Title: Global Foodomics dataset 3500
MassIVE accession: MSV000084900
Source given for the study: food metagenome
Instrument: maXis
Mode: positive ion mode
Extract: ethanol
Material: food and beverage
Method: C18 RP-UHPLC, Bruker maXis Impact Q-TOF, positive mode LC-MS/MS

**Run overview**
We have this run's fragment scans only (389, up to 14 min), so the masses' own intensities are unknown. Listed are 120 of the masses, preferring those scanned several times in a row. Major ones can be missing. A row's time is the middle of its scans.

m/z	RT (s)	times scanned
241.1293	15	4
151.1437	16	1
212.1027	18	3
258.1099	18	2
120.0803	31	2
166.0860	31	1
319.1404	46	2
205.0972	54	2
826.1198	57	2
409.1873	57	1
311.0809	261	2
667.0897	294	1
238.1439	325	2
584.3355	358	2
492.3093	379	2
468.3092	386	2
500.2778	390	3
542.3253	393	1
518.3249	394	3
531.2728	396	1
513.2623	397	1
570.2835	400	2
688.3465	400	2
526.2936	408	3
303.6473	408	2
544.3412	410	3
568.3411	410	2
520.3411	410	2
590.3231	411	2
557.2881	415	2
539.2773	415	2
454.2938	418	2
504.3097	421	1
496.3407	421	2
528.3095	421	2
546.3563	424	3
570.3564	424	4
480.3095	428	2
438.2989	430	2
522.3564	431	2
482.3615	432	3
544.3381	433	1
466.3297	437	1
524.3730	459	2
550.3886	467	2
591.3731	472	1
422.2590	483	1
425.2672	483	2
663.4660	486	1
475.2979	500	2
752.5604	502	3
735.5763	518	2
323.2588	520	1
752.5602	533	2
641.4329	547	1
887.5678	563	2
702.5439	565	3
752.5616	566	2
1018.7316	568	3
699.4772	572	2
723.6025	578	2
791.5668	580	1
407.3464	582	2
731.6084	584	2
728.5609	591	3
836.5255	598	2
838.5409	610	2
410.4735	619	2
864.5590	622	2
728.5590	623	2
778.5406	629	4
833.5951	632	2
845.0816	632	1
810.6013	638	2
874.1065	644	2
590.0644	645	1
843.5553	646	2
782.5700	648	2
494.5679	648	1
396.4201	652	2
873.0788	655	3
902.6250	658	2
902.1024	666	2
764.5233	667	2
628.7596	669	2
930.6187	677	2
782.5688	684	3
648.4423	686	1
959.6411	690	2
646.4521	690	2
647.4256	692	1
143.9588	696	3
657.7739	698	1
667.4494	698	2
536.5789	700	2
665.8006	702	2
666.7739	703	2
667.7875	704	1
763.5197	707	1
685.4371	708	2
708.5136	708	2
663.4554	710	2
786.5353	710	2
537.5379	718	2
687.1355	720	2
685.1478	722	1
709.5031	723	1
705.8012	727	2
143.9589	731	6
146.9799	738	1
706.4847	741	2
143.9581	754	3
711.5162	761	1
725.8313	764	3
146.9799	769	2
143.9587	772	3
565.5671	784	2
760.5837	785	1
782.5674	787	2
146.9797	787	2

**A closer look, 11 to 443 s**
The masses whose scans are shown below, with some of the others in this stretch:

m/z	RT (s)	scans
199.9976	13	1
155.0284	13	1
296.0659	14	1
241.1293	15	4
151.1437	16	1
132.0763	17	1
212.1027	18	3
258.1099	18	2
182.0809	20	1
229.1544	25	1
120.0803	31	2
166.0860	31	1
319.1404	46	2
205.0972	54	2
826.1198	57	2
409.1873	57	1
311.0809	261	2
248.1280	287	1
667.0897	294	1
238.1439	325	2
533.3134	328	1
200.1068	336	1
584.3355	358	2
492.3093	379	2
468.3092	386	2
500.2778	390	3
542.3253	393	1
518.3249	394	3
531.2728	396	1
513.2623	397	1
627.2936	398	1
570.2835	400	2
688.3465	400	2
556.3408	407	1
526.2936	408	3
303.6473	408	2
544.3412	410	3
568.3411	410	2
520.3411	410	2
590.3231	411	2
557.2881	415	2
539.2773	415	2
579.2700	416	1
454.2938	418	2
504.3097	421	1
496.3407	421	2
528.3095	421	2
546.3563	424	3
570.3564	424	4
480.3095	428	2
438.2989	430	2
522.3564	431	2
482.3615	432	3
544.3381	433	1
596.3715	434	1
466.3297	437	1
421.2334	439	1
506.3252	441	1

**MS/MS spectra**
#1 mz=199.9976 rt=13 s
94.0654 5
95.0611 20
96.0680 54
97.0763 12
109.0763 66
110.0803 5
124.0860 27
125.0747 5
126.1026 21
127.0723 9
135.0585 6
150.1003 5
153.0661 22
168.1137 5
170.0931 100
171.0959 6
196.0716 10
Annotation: No formula scored well. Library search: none.

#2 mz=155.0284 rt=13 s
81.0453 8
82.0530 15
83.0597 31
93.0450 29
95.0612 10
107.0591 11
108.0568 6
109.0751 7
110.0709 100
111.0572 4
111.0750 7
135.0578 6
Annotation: Small ions: 95.0612 C5H7N2+, 83.0597 C4H7N2+, 81.0453 C4H5N2+. No formula scored well. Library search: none.

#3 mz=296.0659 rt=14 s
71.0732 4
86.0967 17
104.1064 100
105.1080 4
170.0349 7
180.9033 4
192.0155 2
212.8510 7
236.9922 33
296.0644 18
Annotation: Best structure, with high confidence: Glycero-3-phosphocholine, C[N+](C)(C)CCOP(=O)([O-])OCC(O)CO (C8H20NO6P, [M+K]+).
Possible structures for C8H20NO6P [M+K]+ (probability): Glycero-3-phosphocholine, C[N+](C)(C)CCOP(=O)([O-])OCC(O)CO: 95%; something else: 5%
Peak assignments: m/z 296.0644 precursor; m/z 236.9922 C5H11KO6P+; m/z 104.1064 C5H14NO+ choline; m/z 86.0967 C5H12N+

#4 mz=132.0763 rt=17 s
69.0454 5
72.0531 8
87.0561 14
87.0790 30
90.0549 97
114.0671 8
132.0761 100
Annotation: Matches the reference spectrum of Creatine. Formula C4H9N3O2, ion [M+H]+, structure N(C)(CC(=O)O)C(=N)N.
Peak assignments: m/z 132.0761 precursor; m/z 90.0549 C3H8NO2+; m/z 87.0561 C3H7N2O+; m/z 69.0454 C3H5N2+

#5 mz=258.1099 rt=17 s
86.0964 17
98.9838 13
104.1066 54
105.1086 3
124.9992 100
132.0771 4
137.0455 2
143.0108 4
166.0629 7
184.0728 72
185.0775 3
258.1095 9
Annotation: Elutes with scan 3, and the two masses fit one molecule, C8H20NO6P, as [M+K]+ there and [M+H]+ here. Level 2: Glycero-3-phosphocholine | C8H20NO6P | [M+H]+ | C[N+](C)(C)CCOP(=O)([O-])OCC(O)CO.
Peak assignments: m/z 258.1095 precursor; m/z 166.0629 C5H13NO3P+; m/z 124.9992 C2H6O4P+; m/z 104.1066 C5H14NO+ choline; m/z 98.9838 H4O4P+; m/z 86.0964 C5H12N+

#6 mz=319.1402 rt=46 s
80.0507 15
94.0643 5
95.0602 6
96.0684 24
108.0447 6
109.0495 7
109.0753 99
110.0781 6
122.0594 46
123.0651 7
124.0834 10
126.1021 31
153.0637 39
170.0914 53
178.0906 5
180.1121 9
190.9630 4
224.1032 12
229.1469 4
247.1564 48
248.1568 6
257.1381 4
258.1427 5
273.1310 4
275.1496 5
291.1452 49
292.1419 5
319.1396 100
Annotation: C15H19N4O4+; most likely C15H18N4O4 as [M+H]+. No structure assigned.
Possible structures for C15H18N4O4 [M+H]+ (probability): Cn1cncc1CC(NC(=O)CCn1cccc1C=O)C(=O)O (in silico): 23%; something else: 77%
Peak assignments: m/z 319.1396 precursor; m/z 291.1452 C14H19N4O3+; m/z 275.1496 C14H19N4O2+; m/z 257.1381 C14H17N4O+; m/z 247.1564 C13H19N4O+; m/z 224.1032 C10H14N3O3+; m/z 180.1121 C9H14N3O+; m/z 170.0914 C7H12N3O2+; m/z 126.1021 C6H12N3+; m/z 122.0594 C7H8NO+; m/z 109.0753 C6H9N2+; m/z 109.0495 C3H9O4+; m/z 108.0447 C6H6NO+; m/z 95.0602 C5H7N2+; m/z 94.0643 C6H8N+

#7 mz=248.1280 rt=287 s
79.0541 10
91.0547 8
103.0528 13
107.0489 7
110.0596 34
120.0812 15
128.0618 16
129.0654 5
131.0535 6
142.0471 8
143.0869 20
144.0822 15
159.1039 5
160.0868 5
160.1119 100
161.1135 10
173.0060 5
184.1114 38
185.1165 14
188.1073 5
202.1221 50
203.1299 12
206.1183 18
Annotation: C14H18NO3+; most likely C14H17NO3 as [M+H]+. No structure assigned. Class: Carboxylic acids and derivatives.
Possible structures for C14H17NO3 [M+H]+ (probability): 2-(4-oxopent-2-en-2-ylamino)-3-phenylpropanoic acid, CC(=O)C=C(C)NC(Cc1ccccc1)C(=O)O: 45%; something else: 55%
Peak assignments: m/z 206.1183 C12H16NO2+; m/z 203.1299 C13H17NO+•; m/z 202.1221 C13H16NO+; m/z 188.1073 C12H14NO+; m/z 184.1114 C13H14N+; m/z 160.1119 C11H14N+; m/z 128.0618 C10H8+•; m/z 120.0812 C8H10N+; m/z 110.0596 C6H8NO+; m/z 107.0489 C7H7O+; m/z 91.0547 C7H7+; m/z 79.0541 C6H7+

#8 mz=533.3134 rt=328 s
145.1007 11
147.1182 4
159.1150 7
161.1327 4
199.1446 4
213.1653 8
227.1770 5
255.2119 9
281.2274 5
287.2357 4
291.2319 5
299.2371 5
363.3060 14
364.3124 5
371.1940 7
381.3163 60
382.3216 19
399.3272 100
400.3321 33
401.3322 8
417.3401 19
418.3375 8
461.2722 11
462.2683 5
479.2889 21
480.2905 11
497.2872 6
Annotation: C27H49O8S+; most likely C27H48O8S as [M+H]+. No structure assigned.
Possible structures for C27H48O8S [M+H]+ (probability): 5b-Cyprinol sulfate, CC(CCCC(CO)COS(=O)(=O)O)C1CCC2C3C(O)CC4CC(O)CCC4(C)C3CC(O)C12C: 25%; CC(CCCC(CO)CO)C1CCC2C3C(O)CC4CC(OS(=O)(=O)O)CCC4(C)C3CC(O)C12C: 9%; CC(CO)C(CCC(C)C1CCC2C3C(O)CC4CC(O)CCC4(C)C3CC(O)C12C)OS(=O)(=O)O (in silico): 3%; something else: 63%
Peak assignments: m/z 480.2905 C27H44O5S+•; m/z 461.2722 C27H41O4S+; m/z 417.3401 C24H49O3S+; m/z 399.3272 C24H47O2S+; m/z 381.3163 C24H45OS+; m/z 363.3060 C24H43S+; m/z 291.2319 C19H31O2+; m/z 287.2357 C20H31O+; m/z 281.2274 C21H29+; m/z 255.2119 C19H27+; m/z 161.1327 C12H17+; m/z 145.1007 C11H13+

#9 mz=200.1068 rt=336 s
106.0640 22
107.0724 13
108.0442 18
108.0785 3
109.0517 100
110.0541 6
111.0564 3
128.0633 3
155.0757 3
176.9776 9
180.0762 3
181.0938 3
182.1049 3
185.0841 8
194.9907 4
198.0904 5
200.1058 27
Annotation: C13H14NO+; most likely C13H13NO as [M+H]+. No structure assigned.
Peak assignments: m/z 200.1058 precursor; m/z 109.0517 C6H7NO+•; m/z 108.0442 C6H6NO+; m/z 107.0724 C7H9N+•; m/z 106.0640 C7H8N+

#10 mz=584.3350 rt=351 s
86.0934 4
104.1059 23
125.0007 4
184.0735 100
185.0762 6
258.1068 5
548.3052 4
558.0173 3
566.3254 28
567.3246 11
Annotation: C30H51NO8P+; most likely C30H50NO8P as [M+H]+. No structure assigned.
Peak assignments: m/z 566.3254 C30H49NO7P+; m/z 104.1059 C5H14NO+

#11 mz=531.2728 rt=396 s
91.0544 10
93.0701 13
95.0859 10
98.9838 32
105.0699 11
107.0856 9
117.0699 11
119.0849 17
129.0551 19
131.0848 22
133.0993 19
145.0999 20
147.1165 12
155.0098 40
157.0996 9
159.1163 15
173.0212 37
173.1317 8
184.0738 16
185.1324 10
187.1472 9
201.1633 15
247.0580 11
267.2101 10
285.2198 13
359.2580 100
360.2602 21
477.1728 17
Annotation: Tentatively the lipid LPG 20:5 (C26H43O9P, [M+H]+).
Peak assignments: m/z 359.2580 C23H35O3+; m/z 285.2198 C20H29O+; m/z 267.2101 C20H27+; m/z 247.0580 C6H16O8P+; m/z 201.1633 C15H21+; m/z 187.1472 C14H19+; m/z 185.1324 C14H17+; m/z 173.1317 C13H17+; m/z 173.0212 C3H10O6P+; m/z 159.1163 C12H15+; m/z 155.0098 C3H8O5P+; m/z 147.1165 C11H15+; m/z 131.0848 C10H11+; m/z 129.0551 C6H9O3+; m/z 119.0849 C9H11+; m/z 117.0699 C9H9+; m/z 107.0856 C8H11+; m/z 105.0699 C8H9+; m/z 98.9838 H4O4P+; m/z 95.0859 C7H11+; m/z 93.0701 C7H9+; m/z 91.0544 C7H7+

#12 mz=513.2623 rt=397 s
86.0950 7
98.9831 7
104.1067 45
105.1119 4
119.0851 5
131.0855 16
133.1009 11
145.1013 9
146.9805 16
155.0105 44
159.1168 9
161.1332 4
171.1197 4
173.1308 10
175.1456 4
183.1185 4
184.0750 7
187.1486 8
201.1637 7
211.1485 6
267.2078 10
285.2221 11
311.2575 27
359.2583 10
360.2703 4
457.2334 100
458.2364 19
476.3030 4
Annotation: Tentatively the lipid LPG 20:5 (C26H43O9P, [M+H-H2O]+). This ion alone may not settle the call.
Peak assignments: m/z 457.2334 C23H38O7P+; m/z 359.2583 C23H35O3+; m/z 311.2575 C19H35O3+; m/z 285.2221 C20H29O+; m/z 267.2078 C13H32O3P+; m/z 211.1485 C16H19+; m/z 201.1637 C15H21+; m/z 187.1486 C14H19+; m/z 159.1168 C12H15+; m/z 155.0105 C3H8O5P+; m/z 145.1013 C11H13+; m/z 133.1009 C10H13+; m/z 131.0855 C10H11+; m/z 119.0851 C9H11+; m/z 98.9831 H4O4P+

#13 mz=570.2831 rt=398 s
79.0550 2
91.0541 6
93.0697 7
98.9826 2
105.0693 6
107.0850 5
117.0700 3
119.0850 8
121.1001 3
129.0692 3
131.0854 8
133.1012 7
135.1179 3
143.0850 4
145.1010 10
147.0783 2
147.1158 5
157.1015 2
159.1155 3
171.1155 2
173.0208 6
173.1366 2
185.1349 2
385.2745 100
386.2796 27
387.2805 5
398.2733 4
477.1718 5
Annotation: [M+H]+ of C28H44NO9P. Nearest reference: LPS 22:6; the fit is partial.
Peak assignments: m/z 385.2745 C25H37O3+; m/z 173.0208 C3H10O6P+; m/z 171.1155 C13H15+; m/z 157.1015 C12H13+; m/z 147.1158 C11H15+; m/z 145.1010 C11H13+; m/z 143.0850 C11H11+; m/z 133.1012 C10H13+; m/z 131.0854 C10H11+; m/z 129.0692 C10H9+; m/z 121.1001 C9H13+; m/z 119.0850 C9H11+; m/z 117.0700 C9H9+; m/z 107.0850 C8H11+; m/z 105.0693 C8H9+; m/z 93.0697 C7H9+; m/z 91.0541 C7H7+

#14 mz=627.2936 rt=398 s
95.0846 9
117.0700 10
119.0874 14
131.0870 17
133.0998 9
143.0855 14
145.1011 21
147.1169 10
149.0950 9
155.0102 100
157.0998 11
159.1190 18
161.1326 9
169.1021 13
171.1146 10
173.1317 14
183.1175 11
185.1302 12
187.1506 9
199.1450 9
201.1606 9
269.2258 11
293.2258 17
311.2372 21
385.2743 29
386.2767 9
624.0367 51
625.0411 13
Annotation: Small ions: 173.1317 C13H17+, 161.1326 C12H17+, 147.1169 C11H15+, 145.1011 C11H13+, 143.0855 C11H11+, 117.0700 C9H9+, 95.0846 C7H11+. No formula scored well. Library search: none.

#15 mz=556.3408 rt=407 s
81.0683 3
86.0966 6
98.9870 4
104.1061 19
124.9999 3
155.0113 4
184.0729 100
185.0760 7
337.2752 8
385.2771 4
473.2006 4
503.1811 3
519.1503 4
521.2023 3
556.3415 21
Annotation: Lipid: LPC 21:5 (C29H50NO7P, [M+H]+).
Peak assignments: m/z 556.3415 precursor; m/z 104.1061 C5H14NO+; m/z 86.0966 C5H12N+

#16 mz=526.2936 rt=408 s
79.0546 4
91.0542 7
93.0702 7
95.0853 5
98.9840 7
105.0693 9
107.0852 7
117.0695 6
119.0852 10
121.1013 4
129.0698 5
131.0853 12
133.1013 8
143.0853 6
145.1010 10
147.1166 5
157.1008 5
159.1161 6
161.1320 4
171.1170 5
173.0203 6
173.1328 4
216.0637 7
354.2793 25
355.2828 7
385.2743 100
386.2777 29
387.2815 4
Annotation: lysophosphatidylethanolamine; LPE 22:6; C27H44NO7P; [M+H]+. Double-bond position and branching are not determined.
Peak assignments: m/z 385.2743 C25H37O3+; m/z 354.2793 C24H36NO+; m/z 216.0637 C5H15NO6P+; m/z 173.1328 C13H17+; m/z 173.0203 C3H10O6P+; m/z 171.1170 C13H15+; m/z 159.1161 C12H15+; m/z 157.1008 C12H13+; m/z 147.1166 C11H15+; m/z 145.1010 C11H13+; m/z 143.0853 C11H11+; m/z 133.1013 C10H13+; m/z 131.0853 C10H11+; m/z 129.0698 C10H9+; m/z 121.1013 C9H13+; m/z 119.0852 C9H11+; m/z 117.0695 C9H9+; m/z 107.0852 C8H11+; m/z 105.0693 C8H9+; m/z 98.9840 H4O4P+; m/z 95.0853 C7H11+; m/z 93.0702 C7H9+; m/z 91.0542 C7H7+

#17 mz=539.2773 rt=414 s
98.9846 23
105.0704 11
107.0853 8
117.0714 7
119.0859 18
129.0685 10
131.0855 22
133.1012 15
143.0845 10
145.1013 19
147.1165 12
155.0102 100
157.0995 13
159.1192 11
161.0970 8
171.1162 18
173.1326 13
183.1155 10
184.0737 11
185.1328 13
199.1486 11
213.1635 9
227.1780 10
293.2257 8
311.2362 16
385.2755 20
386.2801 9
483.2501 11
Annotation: Tentatively the lipid LPG 22:6 (C28H45O9P, [M+H-H2O]+). This ion alone may not settle the call.
Peak assignments: m/z 483.2501 C25H40O7P+; m/z 311.2362 C22H31O+; m/z 293.2257 C22H29+; m/z 227.1780 C17H23+; m/z 213.1635 C16H21+; m/z 199.1486 C15H19+; m/z 185.1328 C14H17+; m/z 183.1155 C14H15+; m/z 173.1326 C13H17+; m/z 171.1162 C13H15+; m/z 155.0102 C3H8O5P+; m/z 147.1165 C11H15+; m/z 145.1013 C11H13+; m/z 143.0845 C11H11+; m/z 133.1012 C10H13+; m/z 131.0855 C10H11+; m/z 119.0859 C9H11+; m/z 107.0853 C8H11+; m/z 105.0704 C8H9+; m/z 98.9846 H4O4P+

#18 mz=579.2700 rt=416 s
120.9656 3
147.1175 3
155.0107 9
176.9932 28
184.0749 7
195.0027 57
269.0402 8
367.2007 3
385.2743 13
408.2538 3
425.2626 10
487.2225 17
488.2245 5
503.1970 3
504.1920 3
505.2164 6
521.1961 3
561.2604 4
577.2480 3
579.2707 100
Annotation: Probably LPG 22:6, C28H45O9P, as [M+Na]+.
Peak assignments: m/z 579.2707 precursor; m/z 561.2604 C28H43NaO8P+; m/z 385.2743 C25H37O3+; m/z 195.0027 C3H9NaO6P+; m/z 147.1175 C11H15+

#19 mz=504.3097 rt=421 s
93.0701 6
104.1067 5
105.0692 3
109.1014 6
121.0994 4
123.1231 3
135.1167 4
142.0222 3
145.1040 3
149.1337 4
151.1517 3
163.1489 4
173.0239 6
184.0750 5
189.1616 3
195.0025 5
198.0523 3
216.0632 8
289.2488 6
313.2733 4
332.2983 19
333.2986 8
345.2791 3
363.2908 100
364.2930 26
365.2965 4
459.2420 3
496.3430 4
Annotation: [M+H]+ of LPE 20:3, C25H46NO7P (rule-based lipid annotation).
Peak assignments: m/z 363.2908 C23H39O3+; m/z 333.2986 C19H41O4+; m/z 313.2733 C19H37O3+; m/z 216.0632 C5H15NO6P+; m/z 135.1167 C10H15+; m/z 109.1014 C8H13+; m/z 93.0701 C7H9+

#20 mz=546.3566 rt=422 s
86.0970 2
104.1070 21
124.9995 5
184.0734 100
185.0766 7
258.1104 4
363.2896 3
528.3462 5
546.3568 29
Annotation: Level 3: LPC 20:3 | C28H52NO7P | [M+H]+.
Peak assignments: m/z 546.3568 precursor; m/z 528.3462 C28H51NO6P+; m/z 124.9995 C2H6O4P+; m/z 104.1070 C5H14NO+

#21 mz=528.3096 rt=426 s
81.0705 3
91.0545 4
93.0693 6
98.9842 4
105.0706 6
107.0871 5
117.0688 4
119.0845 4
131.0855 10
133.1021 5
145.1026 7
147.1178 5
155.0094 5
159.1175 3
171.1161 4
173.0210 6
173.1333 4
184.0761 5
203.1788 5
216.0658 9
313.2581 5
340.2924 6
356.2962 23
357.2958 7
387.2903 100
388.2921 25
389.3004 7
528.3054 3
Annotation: Composition C27H47NO7P+; not identified further.
Peak assignments: m/z 528.3054 precursor; m/z 387.2903 C25H39O3+; m/z 356.2962 C24H38NO+; m/z 216.0658 C12H10NO3+; m/z 203.1788 C15H23+; m/z 173.0210 C3H10O6P+; m/z 171.1161 C13H15+; m/z 155.0094 C3H8O5P+; m/z 131.0855 C10H11+; m/z 117.0688 C9H9+; m/z 105.0706 C8H9+; m/z 93.0693 C7H9+

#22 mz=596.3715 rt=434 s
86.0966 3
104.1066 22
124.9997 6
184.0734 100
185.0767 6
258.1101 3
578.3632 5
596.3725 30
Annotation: Fragments are those of a lysophosphatidylcholine. Mass fits LPC 24:6, C32H54NO7P, as [M+H]+. The chain is known only by its carbons and double bonds.
Peak assignments: m/z 596.3725 precursor; m/z 124.9997 C2H6O4P+; m/z 104.1066 C5H14NO+

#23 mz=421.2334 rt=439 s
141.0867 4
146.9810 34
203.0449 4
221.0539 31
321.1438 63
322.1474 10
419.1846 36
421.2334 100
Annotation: C18H39NaO7P+; most likely C18H39O7P as [M+Na]+. No structure assigned.
Possible structures for C18H39O7P [M+Na]+ (probability): Tri(butoxyethyl)phosphate, CCCCOCCOP(=O)(OCCOCCCC)OCCOCCCC: 17%; something else: 83%
Peak assignments: m/z 421.2334 precursor; m/z 321.1438 C12H27NaO6P+; m/z 221.0539 C6H15NaO5P+; m/z 203.0449 C6H13NaO4P+; m/z 146.9810 C2H5NaO4P+

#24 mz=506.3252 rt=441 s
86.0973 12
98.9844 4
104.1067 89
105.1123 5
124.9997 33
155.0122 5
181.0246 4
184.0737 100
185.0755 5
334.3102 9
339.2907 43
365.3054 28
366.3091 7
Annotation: Composition C25H49NO7P+; not identified further.
Peak assignments: m/z 365.3054 C23H41O3+; m/z 334.3102 C22H40NO+; m/z 181.0246 C5H10O5P+; m/z 124.9997 C2H6O4P+; m/z 104.1067 C5H14NO+; m/z 86.0973 C5H12N+

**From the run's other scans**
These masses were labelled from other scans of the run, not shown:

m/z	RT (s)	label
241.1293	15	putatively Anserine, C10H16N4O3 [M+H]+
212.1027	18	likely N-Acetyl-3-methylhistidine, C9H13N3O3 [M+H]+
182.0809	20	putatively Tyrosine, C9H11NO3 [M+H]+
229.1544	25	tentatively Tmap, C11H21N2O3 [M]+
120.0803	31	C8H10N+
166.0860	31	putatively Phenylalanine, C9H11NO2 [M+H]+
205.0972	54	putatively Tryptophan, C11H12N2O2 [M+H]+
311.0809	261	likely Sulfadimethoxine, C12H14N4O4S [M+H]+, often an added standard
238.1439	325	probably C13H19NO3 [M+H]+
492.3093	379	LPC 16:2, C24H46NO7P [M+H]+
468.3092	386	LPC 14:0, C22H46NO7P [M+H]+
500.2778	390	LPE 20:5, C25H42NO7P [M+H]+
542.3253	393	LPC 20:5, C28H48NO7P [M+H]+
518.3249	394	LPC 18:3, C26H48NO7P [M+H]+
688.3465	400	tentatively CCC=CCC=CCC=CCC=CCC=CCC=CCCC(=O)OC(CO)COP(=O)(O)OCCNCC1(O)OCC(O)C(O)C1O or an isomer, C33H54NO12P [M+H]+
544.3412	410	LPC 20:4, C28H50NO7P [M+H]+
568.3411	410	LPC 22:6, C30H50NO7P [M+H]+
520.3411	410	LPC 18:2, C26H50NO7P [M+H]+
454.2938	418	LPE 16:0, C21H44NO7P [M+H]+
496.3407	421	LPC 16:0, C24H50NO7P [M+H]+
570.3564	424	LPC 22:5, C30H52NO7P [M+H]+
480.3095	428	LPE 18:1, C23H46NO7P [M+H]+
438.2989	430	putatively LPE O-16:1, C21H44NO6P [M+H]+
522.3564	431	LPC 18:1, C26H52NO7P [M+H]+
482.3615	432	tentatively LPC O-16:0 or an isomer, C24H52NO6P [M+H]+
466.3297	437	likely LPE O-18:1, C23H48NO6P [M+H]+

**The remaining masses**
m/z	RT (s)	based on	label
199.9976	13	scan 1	unlabelled
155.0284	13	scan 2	unlabelled
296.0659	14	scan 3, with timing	probably [M+K]+ of the molecule that gives 258.1099 (putatively Glycero-3-phosphocholine)
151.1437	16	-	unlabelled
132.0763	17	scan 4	putatively Creatine, C4H9N3O2 [M+H]+
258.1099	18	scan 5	putatively Glycero-3-phosphocholine, C8H20NO6P [M+H]+
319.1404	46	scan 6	probably C15H18N4O4 [M+H]+
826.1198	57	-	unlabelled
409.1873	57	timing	probably [2M+H]+ of the molecule that gives 205.0972 (putatively Tryptophan)
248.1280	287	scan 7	probably C14H17NO3 [M+H]+
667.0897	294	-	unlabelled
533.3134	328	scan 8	probably C27H48O8S [M+H]+
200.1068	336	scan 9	probably C13H13NO [M+H]+
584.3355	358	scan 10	probably C30H50NO8P [M+H]+
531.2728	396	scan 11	tentatively LPG 20:5, C26H43O9P [M+H]+
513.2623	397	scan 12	tentatively LPG 20:5, C26H43O9P [M+H-H2O]+
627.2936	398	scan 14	unlabelled
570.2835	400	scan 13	tentatively LPS 22:6 or an isomer, C28H44NO9P [M+H]+
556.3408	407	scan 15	LPC 21:5, C29H50NO7P [M+H]+
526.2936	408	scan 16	LPE 22:6, C27H44NO7P [M+H]+
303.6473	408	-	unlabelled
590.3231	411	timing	probably [M+Na]+ of the molecule that gives 568.3411 (LPC 22:6)
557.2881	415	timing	probably [M+H]+ of the molecule that gives 579.2700 (likely LPG 22:6)
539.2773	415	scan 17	tentatively LPG 22:6, C28H45O9P [M+H-H2O]+
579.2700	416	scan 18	likely LPG 22:6, C28H45O9P [M+Na]+
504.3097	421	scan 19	LPE 20:3, C25H46NO7P [M+H]+
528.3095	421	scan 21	C27H47NO7P+
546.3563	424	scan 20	LPC 20:3, C28H52NO7P [M+H]+
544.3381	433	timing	probably [M+Na]+ of the molecule that gives 522.3564 (LPC 18:1)
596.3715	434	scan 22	LPC 24:6, C32H54NO7P [M+H]+
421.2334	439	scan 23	probably C18H39O7P [M+Na]+
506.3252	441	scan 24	C25H49NO7P+

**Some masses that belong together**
- At 18 s, 2 masses probably come from one molecule, putatively Glycero-3-phosphocholine (C8H20NO6P): 258.1099 [M+H]+ and 296.0659 [M+K]+.
- At 54 s, 2 masses probably come from one molecule, putatively Tryptophan (C11H12N2O2): 205.0972 [M+H]+ and 409.1873 [2M+H]+.
- At 410 s, 2 masses probably come from one molecule, LPC 22:6 (C30H50NO7P): 568.3411 [M+H]+ and 590.3231 [M+Na]+.
- At 416 s, 2 masses probably come from one molecule, likely LPG 22:6 (C28H45O9P): 579.2700 [M+Na]+ and 557.2881 [M+H]+.
- At 431 s, 2 masses probably come from one molecule, LPC 18:1 (C26H52NO7P): 522.3564 [M+H]+ and 544.3381 [M+Na]+.